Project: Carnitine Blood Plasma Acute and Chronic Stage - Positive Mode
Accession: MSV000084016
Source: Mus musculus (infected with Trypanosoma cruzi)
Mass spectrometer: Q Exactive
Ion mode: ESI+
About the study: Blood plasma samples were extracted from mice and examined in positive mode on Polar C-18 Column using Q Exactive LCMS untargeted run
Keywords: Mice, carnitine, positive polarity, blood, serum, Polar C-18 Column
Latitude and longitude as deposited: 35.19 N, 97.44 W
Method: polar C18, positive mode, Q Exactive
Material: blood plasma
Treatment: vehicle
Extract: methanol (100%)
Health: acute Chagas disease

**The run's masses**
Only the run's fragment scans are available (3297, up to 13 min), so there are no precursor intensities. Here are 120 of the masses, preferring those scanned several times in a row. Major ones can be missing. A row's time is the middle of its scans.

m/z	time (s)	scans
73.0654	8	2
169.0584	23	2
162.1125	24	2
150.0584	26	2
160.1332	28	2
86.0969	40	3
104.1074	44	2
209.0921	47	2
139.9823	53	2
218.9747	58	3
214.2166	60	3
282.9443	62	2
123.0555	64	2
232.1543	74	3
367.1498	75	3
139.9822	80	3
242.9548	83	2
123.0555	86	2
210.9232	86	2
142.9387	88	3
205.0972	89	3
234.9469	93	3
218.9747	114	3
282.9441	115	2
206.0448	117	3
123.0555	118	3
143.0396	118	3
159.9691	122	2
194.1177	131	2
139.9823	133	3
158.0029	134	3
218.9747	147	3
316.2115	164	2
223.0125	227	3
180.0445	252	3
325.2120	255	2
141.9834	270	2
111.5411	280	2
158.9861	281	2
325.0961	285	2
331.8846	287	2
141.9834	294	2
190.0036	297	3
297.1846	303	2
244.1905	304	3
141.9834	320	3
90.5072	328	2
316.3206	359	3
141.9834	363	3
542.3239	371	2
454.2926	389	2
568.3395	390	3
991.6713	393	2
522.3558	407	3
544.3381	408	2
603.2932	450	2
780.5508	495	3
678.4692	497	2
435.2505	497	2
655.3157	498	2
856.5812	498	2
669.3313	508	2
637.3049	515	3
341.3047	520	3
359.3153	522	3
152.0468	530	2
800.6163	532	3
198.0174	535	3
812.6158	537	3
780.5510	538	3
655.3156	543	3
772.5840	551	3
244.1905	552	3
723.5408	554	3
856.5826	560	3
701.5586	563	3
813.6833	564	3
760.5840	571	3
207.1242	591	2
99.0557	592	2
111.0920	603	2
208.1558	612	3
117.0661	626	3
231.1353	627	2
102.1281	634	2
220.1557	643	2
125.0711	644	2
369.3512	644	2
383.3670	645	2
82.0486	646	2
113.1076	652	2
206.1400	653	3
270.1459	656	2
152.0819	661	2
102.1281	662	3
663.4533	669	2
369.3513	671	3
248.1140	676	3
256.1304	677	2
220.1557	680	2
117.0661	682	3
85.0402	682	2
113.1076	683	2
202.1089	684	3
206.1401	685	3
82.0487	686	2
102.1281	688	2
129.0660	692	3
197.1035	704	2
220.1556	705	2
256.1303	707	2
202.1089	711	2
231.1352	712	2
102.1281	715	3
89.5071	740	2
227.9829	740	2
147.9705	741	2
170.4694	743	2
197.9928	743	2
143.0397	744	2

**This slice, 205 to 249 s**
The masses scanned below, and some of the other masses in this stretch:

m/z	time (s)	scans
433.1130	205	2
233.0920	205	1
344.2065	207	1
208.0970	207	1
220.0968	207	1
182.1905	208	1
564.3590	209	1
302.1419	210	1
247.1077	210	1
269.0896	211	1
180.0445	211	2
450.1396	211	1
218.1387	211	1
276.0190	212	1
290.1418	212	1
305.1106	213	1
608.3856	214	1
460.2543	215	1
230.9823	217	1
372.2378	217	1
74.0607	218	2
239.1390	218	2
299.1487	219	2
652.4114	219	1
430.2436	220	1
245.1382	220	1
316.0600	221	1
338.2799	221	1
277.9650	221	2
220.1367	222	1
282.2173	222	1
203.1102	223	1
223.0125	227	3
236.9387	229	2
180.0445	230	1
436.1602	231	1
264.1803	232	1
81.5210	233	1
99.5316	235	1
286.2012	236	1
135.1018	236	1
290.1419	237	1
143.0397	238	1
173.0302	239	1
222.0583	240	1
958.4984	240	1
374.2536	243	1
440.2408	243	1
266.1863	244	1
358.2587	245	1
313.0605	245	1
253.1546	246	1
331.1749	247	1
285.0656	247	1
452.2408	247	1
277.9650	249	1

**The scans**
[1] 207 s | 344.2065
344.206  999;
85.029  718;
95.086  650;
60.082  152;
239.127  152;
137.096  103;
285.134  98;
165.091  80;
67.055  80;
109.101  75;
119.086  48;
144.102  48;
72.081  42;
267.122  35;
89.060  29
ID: [M+H]+ of CAR 10:2;O2, C17H29NO6 (rule-based lipid annotation). Only the carbons, unsaturation and extra oxygens of the chain are known.
Peak formulas, by exact mass:
  m/z 60.082 C3H10N+
  m/z 67.055 C5H7+
  m/z 72.081 C4H10N+
  m/z 85.029 C4H5O2+
  m/z 89.060 C4H9O2+
  m/z 95.086 C7H11+
  m/z 109.101 C8H13+
  m/z 119.086 C9H11+
  m/z 137.096 C9H13O+
  m/z 144.102 C7H14NO2+
  m/z 165.091 C10H13O2+
  m/z 267.122 C14H19O5+
  m/z 285.134 C14H21O6+
  m/z 344.206 C17H30NO6+ (precursor)

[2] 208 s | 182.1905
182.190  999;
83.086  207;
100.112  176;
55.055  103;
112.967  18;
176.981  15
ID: The ion is C12H24N+. Confidence 1.00. Class: Organonitrogen compounds.
Peak formulas, by exact mass:
  m/z 55.055 C4H7+
  m/z 83.086 C6H11+
  m/z 100.112 C6H14N+
  m/z 182.190 C12H24N+ (precursor)

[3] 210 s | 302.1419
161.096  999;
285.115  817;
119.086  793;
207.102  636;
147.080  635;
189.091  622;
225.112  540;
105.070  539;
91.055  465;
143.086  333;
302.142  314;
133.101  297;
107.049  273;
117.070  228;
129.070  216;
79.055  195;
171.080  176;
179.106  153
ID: The ion is C14H24NO4S+. Confidence 0.92.
Peak formulas, by exact mass:
  m/z 79.055 C6H7+
  m/z 91.055 C7H7+
  m/z 105.070 C8H9+
  m/z 107.049 C7H7O+
  m/z 117.070 C9H9+
  m/z 119.086 C9H11+
  m/z 129.070 C10H9+
  m/z 133.101 C10H13+
  m/z 143.086 C11H11+
  m/z 147.080 C10H11O+
  m/z 161.096 C11H13O+
  m/z 171.080 C12H11O+
  m/z 179.106 C11H15O2+
  m/z 189.091 C12H13O2+
  m/z 207.102 C12H15O3+
  m/z 225.112 C12H17O4+
  m/z 285.115 C14H21O4S+
  m/z 302.142 C14H24NO4S+ (precursor)

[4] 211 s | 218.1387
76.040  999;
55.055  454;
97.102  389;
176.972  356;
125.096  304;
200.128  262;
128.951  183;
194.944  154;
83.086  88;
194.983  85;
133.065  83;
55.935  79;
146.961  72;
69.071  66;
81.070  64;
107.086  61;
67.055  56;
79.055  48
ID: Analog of 3-hydroxynonanoyl glycine (CCCCCCC(O)CC(=O)NCC(=O)O); mass difference -14.0157, -CH2. 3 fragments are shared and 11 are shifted. Likely C10H19NO4, observed as [M+H]+. The scaffold is a hypothesis.
Peak formulas, by exact mass:
  m/z 55.055 C4H7+
  m/z 67.055 C5H7+
  m/z 69.071 C5H9+
  m/z 76.040 C2H6NO2+
  m/z 79.055 C6H7+
  m/z 81.070 C6H9+
  m/z 83.086 C6H11+
  m/z 97.102 C7H13+
  m/z 107.086 C8H11+
  m/z 125.096 C8H13O+
  m/z 200.128 C10H18NO3+

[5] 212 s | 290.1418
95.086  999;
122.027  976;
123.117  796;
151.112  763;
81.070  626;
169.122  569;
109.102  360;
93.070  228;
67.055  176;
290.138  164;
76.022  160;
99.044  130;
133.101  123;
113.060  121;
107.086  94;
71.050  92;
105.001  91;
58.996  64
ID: Best ion formula, uncertain: C13H24NO4S+. Confidence 0.84.
Peak formulas, by exact mass:
  m/z 58.996 C2H3S+
  m/z 67.055 C5H7+
  m/z 71.050 C4H7O+
  m/z 76.022 C2H6NS+
  m/z 81.070 C6H9+
  m/z 93.070 C7H9+
  m/z 95.086 C7H11+
  m/z 99.044 C5H7O2+
  m/z 105.001 C3H5O2S+
  m/z 107.086 C8H11+
  m/z 109.102 C8H13+
  m/z 113.060 C6H9O2+
  m/z 122.027 C3H8NO2S+
  m/z 123.117 C9H15+
  m/z 133.101 C10H13+
  m/z 151.112 C10H15O+
  m/z 169.122 C10H17O2+

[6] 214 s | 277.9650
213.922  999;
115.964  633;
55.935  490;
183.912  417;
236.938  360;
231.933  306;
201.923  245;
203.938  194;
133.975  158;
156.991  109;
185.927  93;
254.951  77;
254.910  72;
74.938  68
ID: Likely inorganic or metal-containing ion. Confidence 0.80.

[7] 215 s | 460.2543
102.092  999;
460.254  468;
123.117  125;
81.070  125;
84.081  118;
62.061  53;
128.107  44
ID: Formula candidates: C22H38NO9+, score 0.87. Assuming C22H38NO9+: fragment formulas: 123.117 C9H15+, 81.070 C6H9+.

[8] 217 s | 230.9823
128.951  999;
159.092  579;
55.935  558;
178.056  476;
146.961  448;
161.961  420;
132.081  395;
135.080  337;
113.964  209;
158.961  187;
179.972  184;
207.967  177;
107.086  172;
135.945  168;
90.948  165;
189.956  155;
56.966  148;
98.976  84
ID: Likely inorganic or metal-containing ion. Confidence 0.80.

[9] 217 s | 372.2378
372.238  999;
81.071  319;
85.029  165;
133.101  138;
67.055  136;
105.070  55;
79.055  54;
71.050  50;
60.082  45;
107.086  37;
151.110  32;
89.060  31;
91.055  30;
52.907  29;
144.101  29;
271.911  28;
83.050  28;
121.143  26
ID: CAR 12:2;O2, C19H33NO6, [M+H]+; acylcarnitine by its class-specific fragments.
Peak formulas, by exact mass:
  m/z 60.082 C3H10N+
  m/z 67.055 C5H7+
  m/z 71.050 C4H7O+
  m/z 79.055 C6H7+
  m/z 81.071 C6H9+
  m/z 83.050 C5H7O+
  m/z 85.029 C4H5O2+
  m/z 89.060 C4H9O2+
  m/z 91.055 C7H7+
  m/z 105.070 C8H9+
  m/z 107.086 C8H11+
  m/z 133.101 C10H13+
  m/z 144.101 C7H14NO2+
  m/z 372.238 C19H34NO6+ (precursor)

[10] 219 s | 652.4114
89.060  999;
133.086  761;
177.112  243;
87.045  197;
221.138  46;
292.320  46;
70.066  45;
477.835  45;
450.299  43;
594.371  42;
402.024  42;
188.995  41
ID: Likely HO-PEG14-OH, OCCOCCOCCOCCOCCOCCOCCOCCOCCOCCOCCOCCOCCOCCO (C28H58O15, [M+NH4]+). Confidence 0.84. Class: Organooxygen compounds.
Chance of each structure for C28H58O15 [M+NH4]+:
  HO-PEG14-OH, OCCOCCOCCOCCOCCOCCOCCOCCOCCOCCOCCOCCOCCOCCO: 0.84
  not listed: 0.16
Peak formulas, by exact mass:
  m/z 87.045 C4H7O2+
  m/z 89.060 C4H9O2+
  m/z 133.086 C6H13O3+
  m/z 177.112 C8H17O4+
  m/z 221.138 C10H21O5+

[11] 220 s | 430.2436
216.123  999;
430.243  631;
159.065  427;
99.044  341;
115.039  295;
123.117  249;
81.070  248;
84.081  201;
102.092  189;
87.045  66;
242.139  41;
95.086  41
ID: Likely COC(=O)CCC(=O)OCCN1C(C)(C)CC(OC(=O)CCC(=O)OC)CC1(C)C (C21H35NO8, [M+H]+). Confidence 0.76. Class: Carboxylic acids and derivatives.
Chance of each structure for C21H35NO8 [M+H]+:
  COC(=O)CCC(=O)OCCN1C(C)(C)CC(OC(=O)CCC(=O)OC)CC1(C)C: 0.76
  not listed: 0.24
Peak formulas, by exact mass:
  m/z 81.070 C6H9+
  m/z 84.081 C5H10N+ tetrahydropyridinium (piperidine type)
  m/z 87.045 C4H7O2+
  m/z 95.086 C7H11+
  m/z 99.044 C5H7O2+
  m/z 102.092 C5H12NO+
  m/z 115.039 C5H7O3+
  m/z 123.117 C9H15+
  m/z 159.065 C7H11O4+
  m/z 216.123 C10H18NO4+
  m/z 242.139 C12H20NO4+
  m/z 430.243 C21H36NO8+ (precursor)

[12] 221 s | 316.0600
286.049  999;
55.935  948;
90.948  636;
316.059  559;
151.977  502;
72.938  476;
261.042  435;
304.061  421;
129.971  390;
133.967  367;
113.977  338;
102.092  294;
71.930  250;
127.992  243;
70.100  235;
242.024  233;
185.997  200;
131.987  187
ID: Likely inorganic or metal-containing ion. Confidence 0.80.

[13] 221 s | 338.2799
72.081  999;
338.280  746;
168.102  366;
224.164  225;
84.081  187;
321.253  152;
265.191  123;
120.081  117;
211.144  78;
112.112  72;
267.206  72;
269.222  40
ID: The ion is C19H36N3O2+. Confidence 0.99.
Peak formulas, by exact mass:
  m/z 72.081 C4H10N+
  m/z 84.081 C5H10N+
  m/z 112.112 C7H14N+
  m/z 120.081 C8H10N+
  m/z 168.102 C9H14NO2+
  m/z 224.164 C13H22NO2+
  m/z 265.191 C15H25N2O2+
  m/z 269.222 C15H29N2O2+
  m/z 321.253 C19H33N2O2+
  m/z 338.280 C19H36N3O2+ (precursor)

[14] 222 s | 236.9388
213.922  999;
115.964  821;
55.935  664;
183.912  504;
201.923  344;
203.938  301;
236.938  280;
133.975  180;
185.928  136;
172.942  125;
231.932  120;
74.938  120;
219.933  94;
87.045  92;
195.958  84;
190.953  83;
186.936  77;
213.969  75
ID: Likely inorganic or metal-containing ion. Confidence 0.80.

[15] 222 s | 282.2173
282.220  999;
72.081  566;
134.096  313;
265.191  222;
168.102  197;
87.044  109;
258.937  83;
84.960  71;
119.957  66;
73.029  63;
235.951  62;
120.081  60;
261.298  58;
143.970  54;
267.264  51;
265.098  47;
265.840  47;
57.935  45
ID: Precursor loses NH3 to 265.191. Fragments with one fitting formula: 134.096 C9H12N+, 120.081 C8H10N+, 87.044 C4H7O2+, 73.029 C3H5O2+, 72.081 C4H10N+.

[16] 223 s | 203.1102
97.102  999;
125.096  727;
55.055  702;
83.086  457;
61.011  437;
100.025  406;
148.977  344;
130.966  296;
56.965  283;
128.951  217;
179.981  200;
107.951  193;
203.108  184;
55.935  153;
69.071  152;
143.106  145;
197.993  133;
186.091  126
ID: Best ion formula, uncertain: C10H19O2S+. Confidence 0.56.
Peak formulas, by exact mass:
  m/z 55.055 C4H7+
  m/z 61.011 C2H5S+
  m/z 69.071 C5H9+
  m/z 83.086 C6H11+
  m/z 97.102 C7H13+
  m/z 125.096 C8H13O+
  m/z 143.106 C8H15O2+

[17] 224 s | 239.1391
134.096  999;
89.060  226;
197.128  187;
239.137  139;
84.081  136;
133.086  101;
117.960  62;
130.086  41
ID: C12H19N2O3+; most likely C12H18N2O3 as [M+H]+. No structure assigned. Confidence 0.96. Class: Carboxylic acids and derivatives.
Chance of each structure for C12H18N2O3 [M+H]+:
  CC(=O)NC(CCCCn1cccc1)C(=O)O (in silico): 0.20
  not listed: 0.80
Peak formulas, by exact mass:
  m/z 84.081 C5H10N+
  m/z 130.086 C6H12NO2+
  m/z 134.096 C9H12N+
  m/z 197.128 C10H17N2O2+
  m/z 239.137 C12H19N2O3+ (precursor)

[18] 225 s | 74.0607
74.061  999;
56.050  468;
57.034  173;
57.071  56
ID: Best ion formula, uncertain: C3H8NO+. Confidence 0.89.
Chance of each structure for C3H7NO [M+H]+:
  2-aminoprop-2-en-1-ol, C=C(N)CO: 0.15
  N-Methylacetamide, CNC(C)=O: 0.11
  Propanamide, CCC(N)=O: 0.09
  3-aminoprop-2-en-1-ol, NC=CCO: 0.08
  Aminoacetone, CC(=O)CN: 0.07
  not listed: 0.50
Peak formulas, by exact mass:
  m/z 56.050 C3H6N+
  m/z 57.034 C3H5O+
  m/z 74.061 C3H8NO+ (precursor)

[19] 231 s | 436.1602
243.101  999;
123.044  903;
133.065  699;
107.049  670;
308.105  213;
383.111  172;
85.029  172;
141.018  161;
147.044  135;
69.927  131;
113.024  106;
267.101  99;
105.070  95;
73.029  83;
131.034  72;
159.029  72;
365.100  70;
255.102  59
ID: The ion is C21H26NO9+. Confidence 1.00.
Peak formulas, by exact mass:
  m/z 73.029 C3H5O2+
  m/z 85.029 C4H5O2+
  m/z 105.070 C8H9+
  m/z 107.049 C7H7O+
  m/z 113.024 C5H5O3+
  m/z 123.044 C7H7O2+
  m/z 131.034 C5H7O4+
  m/z 133.065 C9H9O+
  m/z 141.018 C6H5O4+
  m/z 147.044 C9H7O2+
  m/z 159.029 C6H7O5+
  m/z 243.101 C15H15O3+
  m/z 255.102 C16H15O3+
  m/z 267.101 C17H15O3+
  m/z 308.105 C19H16O4+•

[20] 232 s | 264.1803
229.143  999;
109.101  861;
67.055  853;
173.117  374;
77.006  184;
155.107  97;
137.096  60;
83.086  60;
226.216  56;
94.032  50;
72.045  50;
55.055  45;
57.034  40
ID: The ion is C12H26NO5+. Confidence 1.00. Class: Glycerolipids.
Peak formulas, by exact mass:
  m/z 55.055 C4H7+
  m/z 57.034 C3H5O+
  m/z 67.055 C5H7+
  m/z 83.086 C6H11+
  m/z 109.101 C8H13+
  m/z 137.096 C9H13O+
  m/z 155.107 C9H15O2+
  m/z 173.117 C9H17O3+
  m/z 229.143 C12H21O4+

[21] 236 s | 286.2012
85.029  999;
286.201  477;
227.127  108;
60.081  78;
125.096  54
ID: The ion is C15H28NO4+. Confidence 1.00. Class: Fatty Acyls.
Peak formulas, by exact mass:
  m/z 60.081 C3H10N+
  m/z 85.029 C4H5O2+
  m/z 125.096 C8H13O+
  m/z 286.201 C15H28NO4+ (precursor)

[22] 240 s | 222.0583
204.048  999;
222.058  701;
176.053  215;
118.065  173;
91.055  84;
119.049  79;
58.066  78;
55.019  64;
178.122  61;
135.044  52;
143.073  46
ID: C11H12NO2S+; most likely C11H11NO2S as [M+H]+. No structure assigned. Confidence 0.95.
Chance of each structure for C11H11NO2S [M+H]+:
  4-(1,3-benzothiazol-2-yl)butanoic acid, O=C(O)CCCc1nc2ccccc2s1: 0.20
  not listed: 0.80
Peak formulas, by exact mass:
  m/z 55.019 C3H3O+
  m/z 58.066 C3H8N+
  m/z 91.055 C7H7+
  m/z 118.065 C8H8N+
  m/z 119.049 C8H7O+
  m/z 135.044 C8H7O2+
  m/z 176.053 C10H10NS+
  m/z 204.048 C11H10NOS+
  m/z 222.058 C11H12NO2S+ (precursor)

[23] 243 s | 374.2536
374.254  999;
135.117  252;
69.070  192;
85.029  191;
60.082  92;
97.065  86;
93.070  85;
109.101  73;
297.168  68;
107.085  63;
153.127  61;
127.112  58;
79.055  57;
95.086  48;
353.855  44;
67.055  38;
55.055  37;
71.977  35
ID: acylcarnitine; CAR 12:1;O2; C19H35NO6; [M+H]+. The places of the oxygens and of any double bond are not determined.
Peak formulas, by exact mass:
  m/z 55.055 C4H7+
  m/z 60.082 C3H10N+
  m/z 67.055 C5H7+
  m/z 69.070 C5H9+
  m/z 79.055 C6H7+
  m/z 85.029 C4H5O2+
  m/z 93.070 C7H9+
  m/z 95.086 C7H11+
  m/z 97.065 C6H9O+
  m/z 107.085 C8H11+
  m/z 109.101 C8H13+
  m/z 127.112 C8H15O+
  m/z 135.117 C10H15+
  m/z 153.127 C10H17O+
  m/z 374.254 C19H36NO6+ (precursor)

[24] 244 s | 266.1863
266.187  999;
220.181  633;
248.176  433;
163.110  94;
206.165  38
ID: C14H24N3O2+; most likely C14H23N3O2 as [M+H]+. No structure assigned. Confidence 0.86.
Peak formulas, by exact mass:
  m/z 163.110 C9H13N3+•
  m/z 206.165 C12H20N3+
  m/z 220.181 C13H22N3+
  m/z 248.176 C14H22N3O+
  m/z 266.187 C14H24N3O2+ (precursor)

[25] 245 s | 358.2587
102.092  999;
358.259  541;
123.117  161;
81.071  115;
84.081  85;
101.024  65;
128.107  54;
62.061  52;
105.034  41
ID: Best ion formula, uncertain: C19H36NO5+. Confidence 0.61.
Chance of each structure for C19H35NO5 [M+H]+:
  CCCCOC(=O)CCC(=O)OC1CC(C)(C)N(CCO)C(C)(C)C1 (in silico): 0.12
  not listed: 0.88
Peak formulas, by exact mass:
  m/z 62.061 C2H8NO+
  m/z 81.071 C6H9+
  m/z 84.081 C5H10N+
  m/z 101.024 C4H5O3+
  m/z 102.092 C5H12NO+
  m/z 105.034 C7H5O+
  m/z 123.117 C9H15+
  m/z 128.107 C7H14NO+
  m/z 358.259 C19H36NO5+ (precursor)

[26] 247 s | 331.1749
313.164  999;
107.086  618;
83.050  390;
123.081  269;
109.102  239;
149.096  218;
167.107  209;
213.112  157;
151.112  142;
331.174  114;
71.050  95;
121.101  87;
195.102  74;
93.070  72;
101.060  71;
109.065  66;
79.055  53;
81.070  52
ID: The ion is C16H27O7+. Confidence 0.96.
Peak formulas, by exact mass:
  m/z 71.050 C4H7O+
  m/z 79.055 C6H7+
  m/z 81.070 C6H9+
  m/z 83.050 C5H7O+
  m/z 93.070 C7H9+
  m/z 101.060 C5H9O2+
  m/z 107.086 C8H11+
  m/z 109.065 C7H9O+
  m/z 109.102 C8H13+
  m/z 121.101 C9H13+
  m/z 123.081 C8H11O+
  m/z 149.096 C10H13O+
  m/z 151.112 C10H15O+
  m/z 167.107 C10H15O2+
  m/z 195.102 C11H15O3+
  m/z 213.112 C11H17O4+
  m/z 313.164 C16H25O6+
  m/z 331.174 C16H27O7+ (precursor)

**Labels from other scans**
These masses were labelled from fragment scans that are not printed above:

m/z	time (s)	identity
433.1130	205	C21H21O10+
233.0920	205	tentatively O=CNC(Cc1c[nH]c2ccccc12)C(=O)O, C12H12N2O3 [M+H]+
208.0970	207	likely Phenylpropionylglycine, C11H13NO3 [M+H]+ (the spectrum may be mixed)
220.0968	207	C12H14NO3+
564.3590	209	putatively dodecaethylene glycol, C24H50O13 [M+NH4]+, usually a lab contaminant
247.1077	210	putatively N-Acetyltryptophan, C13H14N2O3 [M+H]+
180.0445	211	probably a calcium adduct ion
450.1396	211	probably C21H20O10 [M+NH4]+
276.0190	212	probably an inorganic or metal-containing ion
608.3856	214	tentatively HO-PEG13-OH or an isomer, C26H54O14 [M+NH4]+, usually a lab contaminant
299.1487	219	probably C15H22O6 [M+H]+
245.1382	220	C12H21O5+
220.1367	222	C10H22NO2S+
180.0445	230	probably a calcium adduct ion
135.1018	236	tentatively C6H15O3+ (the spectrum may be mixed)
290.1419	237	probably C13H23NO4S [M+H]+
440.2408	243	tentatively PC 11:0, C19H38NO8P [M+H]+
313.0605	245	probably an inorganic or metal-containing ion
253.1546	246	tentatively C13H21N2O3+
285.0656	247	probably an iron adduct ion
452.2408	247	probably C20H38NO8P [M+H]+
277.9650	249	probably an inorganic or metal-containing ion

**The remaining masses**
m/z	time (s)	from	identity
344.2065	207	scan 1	CAR 10:2;O2, C17H29NO6 [M+H]+
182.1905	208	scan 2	C12H24N+
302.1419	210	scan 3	C14H24NO4S+
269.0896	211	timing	probably [M+Na]+ of the molecule that gives 247.1077 (putatively N-Acetyltryptophan)
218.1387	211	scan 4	probably C10H19NO4 [M+H]+
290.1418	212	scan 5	tentatively C13H24NO4S+
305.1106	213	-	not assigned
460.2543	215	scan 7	not assigned
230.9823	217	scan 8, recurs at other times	probably an inorganic or metal-containing ion (perhaps background, or a peak's tail)
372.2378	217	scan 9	CAR 12:2;O2, C19H33NO6 [M+H]+
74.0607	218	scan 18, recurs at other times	tentatively C3H8NO+ (perhaps background, or a peak's tail)
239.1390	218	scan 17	probably C12H18N2O3 [M+H]+
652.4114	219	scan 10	likely HO-PEG14-OH, C28H58O15 [M+NH4]+, usually a lab contaminant
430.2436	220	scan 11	likely COC(=O)CCC(=O)OCCN1C(C)(C)CC(OC(=O)CCC(=O)OC)CC1(C)C, C21H35NO8 [M+H]+, usually a lab contaminant
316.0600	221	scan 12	probably an inorganic or metal-containing ion
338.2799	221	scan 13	C19H36N3O2+
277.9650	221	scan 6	probably an inorganic or metal-containing ion
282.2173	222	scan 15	not assigned
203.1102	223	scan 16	tentatively C10H19O2S+
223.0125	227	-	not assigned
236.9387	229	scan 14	probably an inorganic or metal-containing ion
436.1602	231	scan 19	C21H26NO9+
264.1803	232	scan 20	C12H26NO5+
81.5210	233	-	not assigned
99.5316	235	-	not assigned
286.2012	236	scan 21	C15H28NO4+
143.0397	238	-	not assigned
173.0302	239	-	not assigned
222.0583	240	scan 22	probably C11H11NO2S [M+H]+
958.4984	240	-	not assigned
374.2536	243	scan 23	CAR 12:1;O2, C19H35NO6 [M+H]+
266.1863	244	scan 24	probably C14H23N3O2 [M+H]+
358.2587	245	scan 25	tentatively C19H36NO5+
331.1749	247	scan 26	C16H27O7+

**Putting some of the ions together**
- At 210 s, 2 masses probably come from one molecule, putatively N-Acetyltryptophan (C13H14N2O3): 247.1077 [M+H]+ and 269.0896 [M+Na]+.